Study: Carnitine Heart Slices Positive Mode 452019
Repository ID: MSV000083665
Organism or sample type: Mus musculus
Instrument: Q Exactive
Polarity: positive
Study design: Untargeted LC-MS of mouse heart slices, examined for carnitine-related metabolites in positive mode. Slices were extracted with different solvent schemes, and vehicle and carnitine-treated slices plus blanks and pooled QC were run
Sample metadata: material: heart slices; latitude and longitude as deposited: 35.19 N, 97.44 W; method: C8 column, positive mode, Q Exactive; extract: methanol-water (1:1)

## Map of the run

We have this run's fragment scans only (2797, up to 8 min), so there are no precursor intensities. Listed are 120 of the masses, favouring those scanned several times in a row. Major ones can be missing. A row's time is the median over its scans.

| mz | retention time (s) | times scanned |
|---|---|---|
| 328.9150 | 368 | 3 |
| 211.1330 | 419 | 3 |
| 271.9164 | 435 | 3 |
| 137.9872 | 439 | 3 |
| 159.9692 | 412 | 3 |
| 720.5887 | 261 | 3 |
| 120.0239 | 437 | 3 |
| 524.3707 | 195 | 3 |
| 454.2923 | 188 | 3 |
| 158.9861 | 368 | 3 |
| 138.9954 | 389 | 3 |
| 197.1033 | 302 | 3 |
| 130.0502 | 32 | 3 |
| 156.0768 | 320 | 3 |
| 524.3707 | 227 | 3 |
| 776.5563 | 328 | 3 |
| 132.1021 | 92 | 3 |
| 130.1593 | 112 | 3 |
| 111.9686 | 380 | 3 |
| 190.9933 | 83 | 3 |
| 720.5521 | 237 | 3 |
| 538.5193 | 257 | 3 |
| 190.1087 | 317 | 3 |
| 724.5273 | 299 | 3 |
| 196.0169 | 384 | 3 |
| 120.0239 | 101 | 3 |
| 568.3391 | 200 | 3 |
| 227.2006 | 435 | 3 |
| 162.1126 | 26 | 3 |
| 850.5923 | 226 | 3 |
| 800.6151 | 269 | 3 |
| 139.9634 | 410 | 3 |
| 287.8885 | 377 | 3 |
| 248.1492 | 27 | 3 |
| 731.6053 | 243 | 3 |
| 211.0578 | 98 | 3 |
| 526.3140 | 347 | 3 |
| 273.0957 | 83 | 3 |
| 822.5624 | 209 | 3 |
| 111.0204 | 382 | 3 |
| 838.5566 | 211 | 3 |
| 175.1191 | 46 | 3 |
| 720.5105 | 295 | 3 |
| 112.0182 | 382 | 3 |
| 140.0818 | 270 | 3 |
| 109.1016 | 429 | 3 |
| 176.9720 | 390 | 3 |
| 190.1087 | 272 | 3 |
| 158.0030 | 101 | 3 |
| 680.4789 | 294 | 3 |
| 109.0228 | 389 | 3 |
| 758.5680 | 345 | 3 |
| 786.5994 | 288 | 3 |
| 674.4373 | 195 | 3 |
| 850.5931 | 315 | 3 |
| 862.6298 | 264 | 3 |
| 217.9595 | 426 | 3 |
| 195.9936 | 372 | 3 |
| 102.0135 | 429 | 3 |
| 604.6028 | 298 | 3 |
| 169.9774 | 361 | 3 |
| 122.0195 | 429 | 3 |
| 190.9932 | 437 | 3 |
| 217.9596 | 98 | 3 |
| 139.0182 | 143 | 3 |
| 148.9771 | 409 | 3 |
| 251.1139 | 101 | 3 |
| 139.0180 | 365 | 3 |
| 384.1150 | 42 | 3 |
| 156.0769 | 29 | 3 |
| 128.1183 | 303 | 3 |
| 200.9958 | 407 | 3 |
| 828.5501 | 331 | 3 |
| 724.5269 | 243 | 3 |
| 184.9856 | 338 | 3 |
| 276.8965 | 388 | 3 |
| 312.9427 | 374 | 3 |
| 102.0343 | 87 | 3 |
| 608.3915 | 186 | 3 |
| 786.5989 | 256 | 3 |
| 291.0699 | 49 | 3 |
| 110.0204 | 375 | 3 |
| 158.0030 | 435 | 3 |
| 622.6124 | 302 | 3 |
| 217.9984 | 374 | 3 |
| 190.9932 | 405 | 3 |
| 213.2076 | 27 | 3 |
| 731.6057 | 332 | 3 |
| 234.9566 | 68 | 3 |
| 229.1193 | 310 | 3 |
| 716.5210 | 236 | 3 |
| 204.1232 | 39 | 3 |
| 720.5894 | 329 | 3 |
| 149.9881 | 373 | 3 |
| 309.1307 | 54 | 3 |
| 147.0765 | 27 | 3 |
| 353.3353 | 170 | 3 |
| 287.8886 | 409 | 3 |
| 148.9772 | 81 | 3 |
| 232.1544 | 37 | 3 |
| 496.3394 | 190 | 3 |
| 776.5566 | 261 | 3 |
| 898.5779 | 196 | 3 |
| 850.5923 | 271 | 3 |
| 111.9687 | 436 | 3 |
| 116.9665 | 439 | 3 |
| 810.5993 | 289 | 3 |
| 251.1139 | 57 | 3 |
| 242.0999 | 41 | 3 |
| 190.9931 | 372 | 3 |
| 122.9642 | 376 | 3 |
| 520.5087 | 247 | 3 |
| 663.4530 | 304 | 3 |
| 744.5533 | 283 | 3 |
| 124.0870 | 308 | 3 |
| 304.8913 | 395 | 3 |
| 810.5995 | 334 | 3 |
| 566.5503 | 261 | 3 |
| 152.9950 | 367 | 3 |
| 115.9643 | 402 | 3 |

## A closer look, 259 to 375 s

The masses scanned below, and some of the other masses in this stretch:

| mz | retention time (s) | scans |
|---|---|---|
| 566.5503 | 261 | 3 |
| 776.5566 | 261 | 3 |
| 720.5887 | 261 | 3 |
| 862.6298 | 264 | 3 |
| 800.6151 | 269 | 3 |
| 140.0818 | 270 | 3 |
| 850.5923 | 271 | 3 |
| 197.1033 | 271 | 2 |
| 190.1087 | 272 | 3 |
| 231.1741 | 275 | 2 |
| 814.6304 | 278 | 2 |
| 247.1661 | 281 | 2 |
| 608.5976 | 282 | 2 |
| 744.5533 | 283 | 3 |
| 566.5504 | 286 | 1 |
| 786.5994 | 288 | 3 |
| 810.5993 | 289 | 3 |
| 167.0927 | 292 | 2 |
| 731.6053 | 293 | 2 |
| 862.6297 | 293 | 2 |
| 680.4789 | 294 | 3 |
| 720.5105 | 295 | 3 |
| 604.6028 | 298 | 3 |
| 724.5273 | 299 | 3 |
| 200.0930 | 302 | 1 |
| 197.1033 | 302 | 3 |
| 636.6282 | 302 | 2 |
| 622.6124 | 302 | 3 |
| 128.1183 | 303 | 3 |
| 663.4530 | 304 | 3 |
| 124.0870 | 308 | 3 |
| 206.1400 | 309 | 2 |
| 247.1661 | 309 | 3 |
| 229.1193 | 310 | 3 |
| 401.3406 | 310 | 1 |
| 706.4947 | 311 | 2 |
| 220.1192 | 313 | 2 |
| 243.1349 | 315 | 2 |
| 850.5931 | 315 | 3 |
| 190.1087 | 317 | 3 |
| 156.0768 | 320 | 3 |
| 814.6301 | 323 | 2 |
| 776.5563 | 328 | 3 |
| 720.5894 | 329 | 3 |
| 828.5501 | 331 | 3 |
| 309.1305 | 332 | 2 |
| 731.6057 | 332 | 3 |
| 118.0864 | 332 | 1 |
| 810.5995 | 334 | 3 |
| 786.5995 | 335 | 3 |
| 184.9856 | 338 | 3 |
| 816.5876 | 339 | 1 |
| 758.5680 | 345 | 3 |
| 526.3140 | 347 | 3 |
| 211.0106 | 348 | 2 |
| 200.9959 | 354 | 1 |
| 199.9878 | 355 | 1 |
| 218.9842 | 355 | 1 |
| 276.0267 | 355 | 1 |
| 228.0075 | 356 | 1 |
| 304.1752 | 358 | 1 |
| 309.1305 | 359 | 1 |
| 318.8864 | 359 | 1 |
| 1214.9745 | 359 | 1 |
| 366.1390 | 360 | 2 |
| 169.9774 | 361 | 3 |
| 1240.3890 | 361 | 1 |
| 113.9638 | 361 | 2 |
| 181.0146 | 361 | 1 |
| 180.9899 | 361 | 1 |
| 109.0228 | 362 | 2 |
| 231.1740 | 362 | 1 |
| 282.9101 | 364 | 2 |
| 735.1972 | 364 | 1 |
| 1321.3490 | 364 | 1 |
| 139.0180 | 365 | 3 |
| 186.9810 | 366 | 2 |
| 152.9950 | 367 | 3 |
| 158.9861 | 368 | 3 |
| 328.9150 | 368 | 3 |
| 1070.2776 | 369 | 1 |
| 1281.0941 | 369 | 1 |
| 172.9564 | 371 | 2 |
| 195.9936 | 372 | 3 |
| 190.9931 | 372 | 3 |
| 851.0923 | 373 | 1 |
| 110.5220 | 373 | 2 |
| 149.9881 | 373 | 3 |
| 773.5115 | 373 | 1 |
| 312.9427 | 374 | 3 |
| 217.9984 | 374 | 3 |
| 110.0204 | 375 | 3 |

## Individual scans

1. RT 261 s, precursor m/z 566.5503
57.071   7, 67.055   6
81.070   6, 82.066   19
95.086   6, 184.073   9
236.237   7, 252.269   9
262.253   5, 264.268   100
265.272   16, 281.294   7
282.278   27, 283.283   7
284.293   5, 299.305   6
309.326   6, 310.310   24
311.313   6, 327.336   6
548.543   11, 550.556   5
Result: Likely formula C36H71NO3 ([M+H]+, ion C36H72NO3+). Confidence 0.99. Likely class: Sphingolipids.
Annotated peaks: 57.071 = C4H9+; 67.055 = C5H7+; 81.070 = C6H9+; 82.066 = C5H8N+; 95.086 = C7H11+; 252.269 = C17H34N+; 262.253 = C18H32N+; 264.268 = C18H34N+; 548.543 = C36H70NO2+ (loss of H2O)

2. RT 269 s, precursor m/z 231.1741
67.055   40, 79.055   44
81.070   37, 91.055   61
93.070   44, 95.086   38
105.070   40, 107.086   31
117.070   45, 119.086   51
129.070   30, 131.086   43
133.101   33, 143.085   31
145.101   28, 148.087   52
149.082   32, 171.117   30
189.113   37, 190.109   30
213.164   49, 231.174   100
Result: Composition C16H23O+; not identified further. Confidence 0.99.
Annotated peaks: 67.055 = C5H7+; 79.055 = C6H7+; 81.070 = C6H9+; 91.055 = C7H7+; 93.070 = C7H9+; 95.086 = C7H11+; 105.070 = C8H9+; 107.086 = C8H11+; 117.070 = C9H9+; 119.086 = C9H11+; 129.070 = C10H9+; 131.086 = C10H11+; 133.101 = C10H13+ (loss of C6H10O); 143.085 = C11H11+ (loss of C5H12O); 145.101 = C11H13+ (loss of C5H10O); 171.117 = C13H15+ (loss of C3H8O); 213.164 = C16H21+ (loss of H2O); 231.174 = C16H23O+ precursor

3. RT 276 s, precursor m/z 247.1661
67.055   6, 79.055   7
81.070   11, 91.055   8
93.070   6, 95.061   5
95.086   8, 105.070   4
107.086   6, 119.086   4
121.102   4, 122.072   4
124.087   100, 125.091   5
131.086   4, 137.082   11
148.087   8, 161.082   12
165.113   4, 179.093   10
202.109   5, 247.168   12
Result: Composition C12H19N6+; not identified further. Confidence 0.92.
Annotated peaks: 67.055 = C5H7+; 79.055 = C6H7+; 81.070 = C6H9+; 91.055 = C7H7+; 93.070 = C7H9+; 95.061 = C5H7N2+; 95.086 = C7H11+; 105.070 = C8H9+; 107.086 = C8H11+; 122.072 = C6H8N3+; 124.087 = C6H10N3+; 137.082 = C6H9N4+; 148.087 = C8H10N3+ (loss of C4H9N3); 161.082 = C8H9N4+ (loss of C4H10N2); 202.109 = C10H12N5+ (loss of C2H7N); 247.168 = C12H19N6+ precursor

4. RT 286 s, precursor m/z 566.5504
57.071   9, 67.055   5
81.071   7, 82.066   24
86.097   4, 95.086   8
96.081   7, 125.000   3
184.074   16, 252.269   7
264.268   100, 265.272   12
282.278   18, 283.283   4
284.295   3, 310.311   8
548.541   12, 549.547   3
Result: C36H71NO3, [M+H]+: Cer 18:1;O2/18:0 or an isomer (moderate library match). Double-bond positions are not determined. Compound class: ceramide.
Annotated peaks: 67.055 = C5H7+; 81.071 = C6H9+; 82.066 = C5H8N+; 95.086 = C7H11+; 252.269 = C17H34N+; 264.268 = C18H34N+; 284.295 = C18H38NO+

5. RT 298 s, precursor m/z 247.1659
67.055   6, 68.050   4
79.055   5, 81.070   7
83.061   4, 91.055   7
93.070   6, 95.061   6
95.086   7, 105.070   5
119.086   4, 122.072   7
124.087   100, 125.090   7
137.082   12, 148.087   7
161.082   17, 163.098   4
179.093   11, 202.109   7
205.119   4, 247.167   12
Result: Composition C12H19N6+; not identified further. Confidence 0.92.
Annotated peaks: 67.055 = C5H7+; 68.050 = C4H6N+; 79.055 = C6H7+; 81.070 = C6H9+; 83.061 = C4H7N2+; 91.055 = C7H7+; 93.070 = C7H9+; 95.061 = C5H7N2+; 95.086 = C7H11+; 105.070 = C8H9+; 122.072 = C6H8N3+; 124.087 = C6H10N3+; 137.082 = C6H9N4+; 148.087 = C8H10N3+ (loss of C4H9N3); 161.082 = C8H9N4+ (loss of C4H10N2); 202.109 = C10H12N5+ (loss of C2H7N); 205.119 = C9H13N6+ (loss of C3H6); 247.167 = C12H19N6+ precursor

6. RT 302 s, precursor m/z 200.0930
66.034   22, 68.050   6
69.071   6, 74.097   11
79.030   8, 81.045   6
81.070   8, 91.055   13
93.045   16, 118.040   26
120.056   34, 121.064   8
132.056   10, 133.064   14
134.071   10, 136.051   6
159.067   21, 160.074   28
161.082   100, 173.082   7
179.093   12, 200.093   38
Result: Tentative composition C10H10N5+. Another ion of the same compound would help confirm this. Confidence 0.56.
Annotated peaks: 66.034 = C4H4N+; 68.050 = C4H6N+; 79.030 = C4H3N2+; 81.045 = C4H5N2+; 91.055 = C7H7+; 93.045 = C5H5N2+; 118.040 = C6H4N3+ (loss of C4H6N2); 120.056 = C6H6N3+ (loss of C4H4N2); 132.056 = C7H6N3+ (loss of C3H4N2); 133.064 = C7H7N3+•; 134.071 = C7H8N3+ (loss of C3H2N2); 159.067 = C8H7N4+ (loss of C2H3N); 160.074 = C8H8N4+•; 161.082 = C8H9N4+ (loss of C2HN); 173.082 = C9H9N4+ (loss of HCN); 200.093 = C10H10N5+ precursor

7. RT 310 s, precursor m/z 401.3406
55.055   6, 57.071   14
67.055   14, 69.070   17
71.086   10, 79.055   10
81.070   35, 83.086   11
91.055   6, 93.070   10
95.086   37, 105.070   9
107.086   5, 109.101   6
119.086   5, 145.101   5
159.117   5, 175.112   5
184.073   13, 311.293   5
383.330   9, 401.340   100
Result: Level 3: C27H44O2 | [M+H]+ | 7-Oxocholesterol or isomer | OC1CCC2(C)C(=CC(=O)C3C2CCC2(C)C(C(C)CCCC(C)C)CCC32)C1. Class: Lipids and lipid-like molecules > Steroids and steroid derivatives.
Annotated peaks: 55.055 = C4H7+; 57.071 = C4H9+; 67.055 = C5H7+; 69.070 = C5H9+; 71.086 = C5H11+; 79.055 = C6H7+; 81.070 = C6H9+; 83.086 = C6H11+; 91.055 = C7H7+; 93.070 = C7H9+; 95.086 = C7H11+; 105.070 = C8H9+; 107.086 = C8H11+; 109.101 = C8H13+; 119.086 = C9H11+; 145.101 = C11H13+; 159.117 = C12H15+; 175.112 = C12H15O+; 401.340 = C27H45O2+ precursor

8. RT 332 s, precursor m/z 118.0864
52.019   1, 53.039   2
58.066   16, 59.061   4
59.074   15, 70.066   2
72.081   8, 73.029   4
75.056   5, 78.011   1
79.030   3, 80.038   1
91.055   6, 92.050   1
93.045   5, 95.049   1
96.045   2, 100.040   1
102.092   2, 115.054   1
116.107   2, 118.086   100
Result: Composition C5H12NO2+; not identified further. Confidence 0.99.
Annotated peaks: 52.019 = C3H2N+; 53.039 = C4H5+; 58.066 = C3H8N+ (loss of C2H4O2); 70.066 = C4H8N+ (loss of CH4O2); 72.081 = C4H10N+ (loss of CH2O2); 73.029 = C3H5O2+ (loss of C2H7N); 118.086 = C5H12NO2+ precursor

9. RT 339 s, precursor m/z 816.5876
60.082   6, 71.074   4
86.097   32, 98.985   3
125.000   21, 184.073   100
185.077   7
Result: Tentative composition C46H84NNaO7P+. Confidence 0.57. Likely class: Glycerophospholipids.
Annotated peaks: 60.082 = C3H10N+; 86.097 = C5H12N+

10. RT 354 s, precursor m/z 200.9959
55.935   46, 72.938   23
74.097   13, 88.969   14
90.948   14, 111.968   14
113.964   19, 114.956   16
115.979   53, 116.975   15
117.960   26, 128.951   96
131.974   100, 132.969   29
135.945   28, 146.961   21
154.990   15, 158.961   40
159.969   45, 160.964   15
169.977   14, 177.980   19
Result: Likely inorganic or metal-containing ion. Confidence 0.80.

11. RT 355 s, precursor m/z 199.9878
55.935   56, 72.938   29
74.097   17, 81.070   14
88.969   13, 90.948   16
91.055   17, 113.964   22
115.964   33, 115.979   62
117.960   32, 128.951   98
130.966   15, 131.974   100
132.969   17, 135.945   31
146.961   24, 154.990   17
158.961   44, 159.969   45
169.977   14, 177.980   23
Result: Likely inorganic or metal-containing ion. Confidence 0.80.

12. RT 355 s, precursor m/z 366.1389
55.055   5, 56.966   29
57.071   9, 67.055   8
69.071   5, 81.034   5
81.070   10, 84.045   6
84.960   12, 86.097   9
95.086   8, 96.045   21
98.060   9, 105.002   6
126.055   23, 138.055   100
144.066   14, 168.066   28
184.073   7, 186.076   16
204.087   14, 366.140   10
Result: Likely formula C14H25NO11 ([M+H-H2O]+, ion C14H24NO10+). Confidence 0.91. Likely class: Organooxygen compounds.
Annotated peaks: 55.055 = C4H7+; 57.071 = C4H9+; 67.055 = C5H7+; 69.071 = C5H9+; 81.034 = C5H5O+; 81.070 = C6H9+; 84.045 = C4H6NO+; 86.097 = C5H12N+; 95.086 = C7H11+; 96.045 = C5H6NO+; 98.060 = C5H8NO+; 126.055 = C6H8NO2+; 138.055 = C7H8NO2+; 144.066 = C6H10NO3+; 168.066 = C8H10NO3+; 186.076 = C8H12NO4+; 204.087 = C8H14NO5+; 366.140 = C14H24NO10+ precursor
Possible structures for C14H25NO11 [M+H-H2O]+ (probability): Gal.beta.1-4GlcNAc, CC(=O)NC1C(O)OC(CO)C(OC2OC(CO)C(O)C(O)C2O)C1O: 15%; Glycan Lacto-N-biose, CC(=O)NC1C(O)OC(CO)C(O)C1OC1OC(CO)C(O)C(O)C1O: 6%; beta-Galf-(1->4)-GlcpNAc, CC(=O)NC1C(O)OC(CO)C(OC2OC(C(O)CO)C(O)C2O)C1O: 5%; none of these: 74%

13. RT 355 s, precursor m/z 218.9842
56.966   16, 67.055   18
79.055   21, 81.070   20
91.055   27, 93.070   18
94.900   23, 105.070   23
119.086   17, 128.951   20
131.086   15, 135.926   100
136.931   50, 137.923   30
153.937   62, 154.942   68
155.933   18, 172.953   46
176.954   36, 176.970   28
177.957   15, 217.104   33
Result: Likely inorganic or metal-containing ion. Confidence 0.80.

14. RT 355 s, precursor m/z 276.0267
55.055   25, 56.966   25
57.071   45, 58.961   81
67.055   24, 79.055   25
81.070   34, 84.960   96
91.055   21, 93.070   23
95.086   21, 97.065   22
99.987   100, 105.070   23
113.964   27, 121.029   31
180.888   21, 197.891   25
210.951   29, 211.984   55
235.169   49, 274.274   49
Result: Likely inorganic or metal-containing ion. Confidence 0.80.

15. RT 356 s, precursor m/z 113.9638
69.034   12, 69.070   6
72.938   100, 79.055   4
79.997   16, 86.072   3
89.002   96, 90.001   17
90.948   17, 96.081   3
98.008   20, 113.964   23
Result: Likely inorganic or metal-containing ion. A better scan would help confirm this. Confidence 0.78.

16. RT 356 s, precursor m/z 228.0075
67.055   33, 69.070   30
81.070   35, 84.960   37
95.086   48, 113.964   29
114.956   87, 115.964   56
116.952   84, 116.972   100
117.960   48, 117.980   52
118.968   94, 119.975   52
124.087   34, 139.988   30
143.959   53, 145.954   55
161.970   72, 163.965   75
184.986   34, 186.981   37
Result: Likely inorganic or metal-containing ion. Confidence 0.80.

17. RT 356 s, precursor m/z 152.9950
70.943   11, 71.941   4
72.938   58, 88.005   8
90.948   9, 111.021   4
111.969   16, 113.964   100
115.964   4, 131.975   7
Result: Likely inorganic or metal-containing ion. Confidence 0.80.

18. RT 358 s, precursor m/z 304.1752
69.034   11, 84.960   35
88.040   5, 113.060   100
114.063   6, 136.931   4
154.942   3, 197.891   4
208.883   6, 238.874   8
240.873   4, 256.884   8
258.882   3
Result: [M+NH4]+ of C14H22O6; best candidate, uncertain: C=C(C)C(=O)OCCOCCOCCOC(=O)C(=C)C. Confidence 0.67.
Annotated peaks: 69.034 = C4H5O+; 113.060 = C6H9O2+
Possible structures for C14H22O6 [M+NH4]+ (probability): C=C(C)C(=O)OCCOCCOCCOC(=O)C(=C)C: 67%; none of these: 33%

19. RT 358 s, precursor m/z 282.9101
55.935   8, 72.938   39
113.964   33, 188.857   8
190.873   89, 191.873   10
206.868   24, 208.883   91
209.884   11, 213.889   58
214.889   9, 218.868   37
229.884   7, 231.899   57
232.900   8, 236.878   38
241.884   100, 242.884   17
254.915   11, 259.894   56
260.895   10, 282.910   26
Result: Likely inorganic or metal-containing ion. Confidence 0.80.

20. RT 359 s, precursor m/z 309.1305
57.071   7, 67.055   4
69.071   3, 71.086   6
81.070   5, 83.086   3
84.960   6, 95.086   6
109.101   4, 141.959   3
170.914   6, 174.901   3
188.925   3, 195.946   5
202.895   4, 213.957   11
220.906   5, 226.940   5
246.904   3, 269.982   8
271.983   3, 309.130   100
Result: Appears at about the same time as scan 18, and together they fit one molecule, C14H22O6, as [M+NH4]+ there and [M+Na]+ here. Going by this scan only: Tentative composition C11H21N2O8+. A better scan would help confirm this.

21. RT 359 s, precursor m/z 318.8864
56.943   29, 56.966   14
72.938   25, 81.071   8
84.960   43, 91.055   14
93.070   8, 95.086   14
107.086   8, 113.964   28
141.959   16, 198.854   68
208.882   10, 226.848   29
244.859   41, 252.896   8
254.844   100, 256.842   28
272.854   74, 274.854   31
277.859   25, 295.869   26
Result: Likely inorganic or metal-containing ion. Confidence 0.80.

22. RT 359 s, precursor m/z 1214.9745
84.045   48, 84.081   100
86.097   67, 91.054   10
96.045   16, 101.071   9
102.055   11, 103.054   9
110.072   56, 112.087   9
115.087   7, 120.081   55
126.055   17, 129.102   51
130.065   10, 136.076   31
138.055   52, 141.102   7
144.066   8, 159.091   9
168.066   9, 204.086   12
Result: By mass alone: 144.066 C6H10NO3+, 120.081 C8H10N+, 115.087 C5H11N2O+, 112.087 C5H10N3+, 110.072 C5H8N3+, 103.054 C8H7+, 102.055 C4H8NO2+, 101.071 C4H9N2O+, 96.045 C5H6NO+, 91.054 C7H7+, 86.097 C5H12N+, 84.081 C5H10N+, 84.045 C4H6NO+.

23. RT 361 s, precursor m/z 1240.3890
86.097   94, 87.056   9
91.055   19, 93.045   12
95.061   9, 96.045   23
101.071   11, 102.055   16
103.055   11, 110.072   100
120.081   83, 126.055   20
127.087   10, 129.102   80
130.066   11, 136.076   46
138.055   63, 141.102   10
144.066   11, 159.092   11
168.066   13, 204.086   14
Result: By mass alone: 159.092 C10H11N2+, 144.066 C6H10NO3+, 130.066 C9H8N+, 129.102 C6H13N2O+, 120.081 C8H10N+, 110.072 C5H8N3+, 103.055 C8H7+, 102.055 C4H8NO2+, 101.071 C4H9N2O+, 96.045 C5H6NO+, 95.061 C5H7N2+, 93.045 C5H5N2+, 91.055 C7H7+, 87.056 C3H7N2O+, 86.097 C5H12N+.

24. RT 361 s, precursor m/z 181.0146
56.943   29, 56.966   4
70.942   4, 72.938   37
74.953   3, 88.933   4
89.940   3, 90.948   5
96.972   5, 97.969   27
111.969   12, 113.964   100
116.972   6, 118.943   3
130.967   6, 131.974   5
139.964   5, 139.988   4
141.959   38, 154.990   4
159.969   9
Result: Likely inorganic or metal-containing ion. Confidence 0.80.

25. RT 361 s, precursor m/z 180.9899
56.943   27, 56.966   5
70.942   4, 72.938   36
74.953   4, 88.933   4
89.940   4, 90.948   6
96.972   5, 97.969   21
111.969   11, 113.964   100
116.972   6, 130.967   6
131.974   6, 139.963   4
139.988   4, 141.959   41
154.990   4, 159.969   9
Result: Likely inorganic or metal-containing ion. Confidence 0.80.

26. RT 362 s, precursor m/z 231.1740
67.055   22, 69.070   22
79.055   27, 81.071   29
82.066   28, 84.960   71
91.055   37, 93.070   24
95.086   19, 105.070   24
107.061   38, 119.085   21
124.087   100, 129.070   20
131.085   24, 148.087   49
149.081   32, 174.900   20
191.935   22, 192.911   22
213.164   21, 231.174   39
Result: Tentative composition C16H23O+.

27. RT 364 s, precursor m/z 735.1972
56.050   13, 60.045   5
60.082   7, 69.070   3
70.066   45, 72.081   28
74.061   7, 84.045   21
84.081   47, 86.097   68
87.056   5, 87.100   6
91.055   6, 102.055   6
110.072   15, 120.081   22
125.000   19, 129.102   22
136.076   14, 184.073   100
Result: By mass alone: 136.076 C8H10NO+, 120.081 C8H10N+, 110.072 C5H8N3+, 102.055 C4H8NO2+, 91.055 C7H7+, 86.097 C5H12N+, 84.081 C5H10N+, 84.045 C4H6NO+, 74.061 C3H8NO+, 72.081 C4H10N+, 70.066 C4H8N+, 60.082 C3H10N+, 56.050 C3H6N+.

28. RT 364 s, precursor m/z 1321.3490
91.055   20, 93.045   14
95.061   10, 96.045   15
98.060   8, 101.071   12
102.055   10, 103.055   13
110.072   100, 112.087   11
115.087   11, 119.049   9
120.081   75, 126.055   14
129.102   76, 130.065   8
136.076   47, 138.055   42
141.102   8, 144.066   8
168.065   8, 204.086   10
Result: By mass alone: 144.066 C6H10NO3+, 130.065 C9H8N+, 120.081 C8H10N+, 115.087 C5H11N2O+, 112.087 C5H10N3+, 110.072 C5H8N3+, 103.055 C8H7+, 102.055 C4H8NO2+, 101.071 C4H9N2O+, 98.060 C5H8NO+, 96.045 C5H6NO+, 95.061 C5H7N2+, 93.045 C5H5N2+, 91.055 C7H7+.

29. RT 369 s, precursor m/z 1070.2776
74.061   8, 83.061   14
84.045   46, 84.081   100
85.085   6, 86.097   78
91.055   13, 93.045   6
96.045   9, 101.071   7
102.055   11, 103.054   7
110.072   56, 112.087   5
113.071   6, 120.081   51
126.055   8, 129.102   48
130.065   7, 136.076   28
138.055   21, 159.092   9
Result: By mass alone: 159.092 C10H11N2+, 136.076 C8H10NO+, 130.065 C9H8N+, 120.081 C8H10N+, 112.087 C5H10N3+, 110.072 C5H8N3+, 103.054 C8H7+, 102.055 C4H8NO2+, 101.071 C4H9N2O+, 96.045 C5H6NO+, 93.045 C5H5N2+, 91.055 C7H7+, 86.097 C5H12N+, 84.081 C5H10N+, 84.045 C4H6NO+, 83.061 C4H7N2+, 74.061 C3H8NO+.

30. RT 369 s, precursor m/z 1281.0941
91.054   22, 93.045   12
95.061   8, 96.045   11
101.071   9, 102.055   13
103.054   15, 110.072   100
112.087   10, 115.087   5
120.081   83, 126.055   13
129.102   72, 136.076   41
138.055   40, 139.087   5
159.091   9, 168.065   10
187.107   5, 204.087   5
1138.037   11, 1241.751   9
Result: By mass alone: 129.102 C6H13N2O+, 120.081 C8H10N+, 115.087 C5H11N2O+, 112.087 C5H10N3+, 110.072 C5H8N3+, 103.054 C8H7+, 102.055 C4H8NO2+, 101.071 C4H9N2O+, 96.045 C5H6NO+, 95.061 C5H7N2+, 93.045 C5H5N2+, 91.054 C7H7+.

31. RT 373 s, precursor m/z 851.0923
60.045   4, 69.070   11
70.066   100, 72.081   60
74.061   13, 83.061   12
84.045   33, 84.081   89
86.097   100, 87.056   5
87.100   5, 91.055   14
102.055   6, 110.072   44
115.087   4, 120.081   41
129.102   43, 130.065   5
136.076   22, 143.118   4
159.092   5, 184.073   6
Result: By mass alone: 130.065 C9H8N+, 120.081 C8H10N+, 110.072 C5H8N3+, 102.055 C4H8NO2+, 91.055 C7H7+, 86.097 C5H12N+, 84.081 C5H10N+, 84.045 C4H6NO+, 83.061 C4H7N2+, 74.061 C3H8NO+, 72.081 C4H10N+, 70.066 C4H8N+, 69.070 C5H9+.

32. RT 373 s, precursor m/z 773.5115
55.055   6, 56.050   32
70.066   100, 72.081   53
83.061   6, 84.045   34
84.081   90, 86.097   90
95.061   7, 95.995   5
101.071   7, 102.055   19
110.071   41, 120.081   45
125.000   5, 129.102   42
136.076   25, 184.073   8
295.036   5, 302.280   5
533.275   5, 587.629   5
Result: By mass alone: 129.102 C6H13N2O+, 120.081 C8H10N+, 110.071 C5H8N3+, 102.055 C4H8NO2+, 101.071 C4H9N2O+, 95.061 C5H7N2+, 86.097 C5H12N+, 84.081 C5H10N+, 84.045 C4H6NO+, 83.061 C4H7N2+, 72.081 C4H10N+, 70.066 C4H8N+, 56.050 C3H6N+, 55.055 C4H7+.

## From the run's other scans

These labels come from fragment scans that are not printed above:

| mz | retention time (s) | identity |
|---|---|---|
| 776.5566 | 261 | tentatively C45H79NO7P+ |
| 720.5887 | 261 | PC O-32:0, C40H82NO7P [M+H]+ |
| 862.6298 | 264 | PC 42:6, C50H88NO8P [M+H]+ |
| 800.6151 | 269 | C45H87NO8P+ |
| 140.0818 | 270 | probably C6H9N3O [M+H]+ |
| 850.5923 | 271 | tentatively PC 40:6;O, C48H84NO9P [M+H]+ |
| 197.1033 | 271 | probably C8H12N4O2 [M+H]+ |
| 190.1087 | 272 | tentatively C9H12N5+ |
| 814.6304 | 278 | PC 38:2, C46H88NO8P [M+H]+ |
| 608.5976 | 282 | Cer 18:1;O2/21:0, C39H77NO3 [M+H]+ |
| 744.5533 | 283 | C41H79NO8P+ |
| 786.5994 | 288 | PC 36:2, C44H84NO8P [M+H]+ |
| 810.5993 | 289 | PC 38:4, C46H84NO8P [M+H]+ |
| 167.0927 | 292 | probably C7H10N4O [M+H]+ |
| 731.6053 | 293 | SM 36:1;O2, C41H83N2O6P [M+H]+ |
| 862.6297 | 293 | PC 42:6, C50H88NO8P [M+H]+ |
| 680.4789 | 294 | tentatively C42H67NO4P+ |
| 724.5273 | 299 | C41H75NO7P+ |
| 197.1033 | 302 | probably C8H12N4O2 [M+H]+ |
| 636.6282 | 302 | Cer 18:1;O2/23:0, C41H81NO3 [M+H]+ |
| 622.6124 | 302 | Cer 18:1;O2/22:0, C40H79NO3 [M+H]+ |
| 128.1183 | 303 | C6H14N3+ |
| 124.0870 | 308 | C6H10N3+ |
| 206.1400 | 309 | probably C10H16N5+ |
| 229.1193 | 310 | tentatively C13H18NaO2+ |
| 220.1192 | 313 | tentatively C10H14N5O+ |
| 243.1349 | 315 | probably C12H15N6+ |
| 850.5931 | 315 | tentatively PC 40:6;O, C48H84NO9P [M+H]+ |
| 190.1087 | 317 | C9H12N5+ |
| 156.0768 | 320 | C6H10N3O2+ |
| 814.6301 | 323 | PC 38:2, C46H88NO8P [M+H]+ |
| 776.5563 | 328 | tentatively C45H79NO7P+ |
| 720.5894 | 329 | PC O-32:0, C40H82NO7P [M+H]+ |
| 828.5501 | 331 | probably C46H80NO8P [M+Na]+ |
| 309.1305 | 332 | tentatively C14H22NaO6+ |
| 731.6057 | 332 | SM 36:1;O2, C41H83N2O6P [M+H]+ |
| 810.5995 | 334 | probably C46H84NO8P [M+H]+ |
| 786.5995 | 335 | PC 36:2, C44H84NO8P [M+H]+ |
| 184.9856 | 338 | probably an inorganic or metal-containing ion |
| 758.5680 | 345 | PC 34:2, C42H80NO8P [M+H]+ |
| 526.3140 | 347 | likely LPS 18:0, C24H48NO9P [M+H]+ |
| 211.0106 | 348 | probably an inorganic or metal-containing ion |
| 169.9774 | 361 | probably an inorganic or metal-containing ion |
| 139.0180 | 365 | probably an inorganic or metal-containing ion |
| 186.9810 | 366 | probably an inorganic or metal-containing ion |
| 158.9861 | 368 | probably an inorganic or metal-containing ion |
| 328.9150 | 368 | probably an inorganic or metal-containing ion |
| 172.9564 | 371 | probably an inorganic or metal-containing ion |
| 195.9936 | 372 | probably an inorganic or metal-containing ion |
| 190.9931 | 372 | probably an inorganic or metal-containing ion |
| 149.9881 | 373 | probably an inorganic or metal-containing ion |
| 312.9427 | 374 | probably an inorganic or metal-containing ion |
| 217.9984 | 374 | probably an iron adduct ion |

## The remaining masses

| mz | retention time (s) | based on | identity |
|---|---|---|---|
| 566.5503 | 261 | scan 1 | probably C36H71NO3 [M+H]+ |
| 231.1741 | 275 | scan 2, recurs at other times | C16H23O+ (perhaps background, or a peak's tail) |
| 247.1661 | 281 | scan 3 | C12H19N6+ |
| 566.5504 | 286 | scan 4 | tentatively Cer 18:1;O2/18:0 or an isomer, C36H71NO3 [M+H]+ |
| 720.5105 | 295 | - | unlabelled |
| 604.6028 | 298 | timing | probably [M+H-H2O]+ of the molecule that gives 622.6124 (Cer 18:1;O2/22:0) |
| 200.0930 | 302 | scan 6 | tentatively C10H10N5+ |
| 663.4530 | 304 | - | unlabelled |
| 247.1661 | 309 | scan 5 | C12H19N6+ |
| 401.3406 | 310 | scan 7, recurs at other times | tentatively 7-Oxocholesterol or an isomer, C27H44O2 [M+H]+ (perhaps background, or a peak's tail) |
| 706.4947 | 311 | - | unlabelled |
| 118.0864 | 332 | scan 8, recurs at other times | C5H12NO2+ (perhaps background, or a peak's tail) |
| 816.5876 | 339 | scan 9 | tentatively C46H84NNaO7P+ |
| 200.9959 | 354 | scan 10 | probably an inorganic or metal-containing ion |
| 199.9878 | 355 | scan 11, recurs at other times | probably an inorganic or metal-containing ion (perhaps background, or a peak's tail) |
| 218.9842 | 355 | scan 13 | probably an inorganic or metal-containing ion |
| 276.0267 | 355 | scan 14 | probably an inorganic or metal-containing ion |
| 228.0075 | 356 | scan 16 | probably an inorganic or metal-containing ion |
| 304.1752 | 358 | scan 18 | tentatively C=C(C)C(=O)OCCOCCOCCOC(=O)C(=C)C, C14H22O6 [M+NH4]+, usually a lab contaminant |
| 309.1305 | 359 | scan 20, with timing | tentatively C11H21N2O8+, though it may just be [M+Na]+ of the molecule that gives 304.1752 (tentatively C=C(C)C(=O)OCCOCCOCCOC(=O)C(=C)C), usually a lab contaminant |
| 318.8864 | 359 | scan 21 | probably an inorganic or metal-containing ion |
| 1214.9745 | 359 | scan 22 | unlabelled |
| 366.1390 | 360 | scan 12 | probably C14H25NO11 [M+H-H2O]+ |
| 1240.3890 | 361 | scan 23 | unlabelled |
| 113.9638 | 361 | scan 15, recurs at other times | probably an inorganic or metal-containing ion (perhaps background, or a peak's tail) |
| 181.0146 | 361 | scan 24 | probably an inorganic or metal-containing ion |
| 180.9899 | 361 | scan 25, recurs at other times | probably an inorganic or metal-containing ion (perhaps background, or a peak's tail) |
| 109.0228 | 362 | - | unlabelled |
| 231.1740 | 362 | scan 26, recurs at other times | tentatively C16H23O+ (perhaps background, or a peak's tail) |
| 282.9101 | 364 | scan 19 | probably an inorganic or metal-containing ion |
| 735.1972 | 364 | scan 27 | unlabelled |
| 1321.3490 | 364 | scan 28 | unlabelled |
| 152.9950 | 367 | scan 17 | probably an inorganic or metal-containing ion |
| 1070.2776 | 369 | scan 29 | unlabelled |
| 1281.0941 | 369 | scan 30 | unlabelled |
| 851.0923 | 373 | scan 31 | unlabelled |
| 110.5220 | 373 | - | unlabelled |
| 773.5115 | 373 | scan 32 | unlabelled |
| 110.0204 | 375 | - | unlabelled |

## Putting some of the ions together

- At 302 s, 2 masses probably come from one molecule, Cer 18:1;O2/22:0 (C40H79NO3): 622.6124 [M+H]+ and 604.6028 [M+H-H2O]+.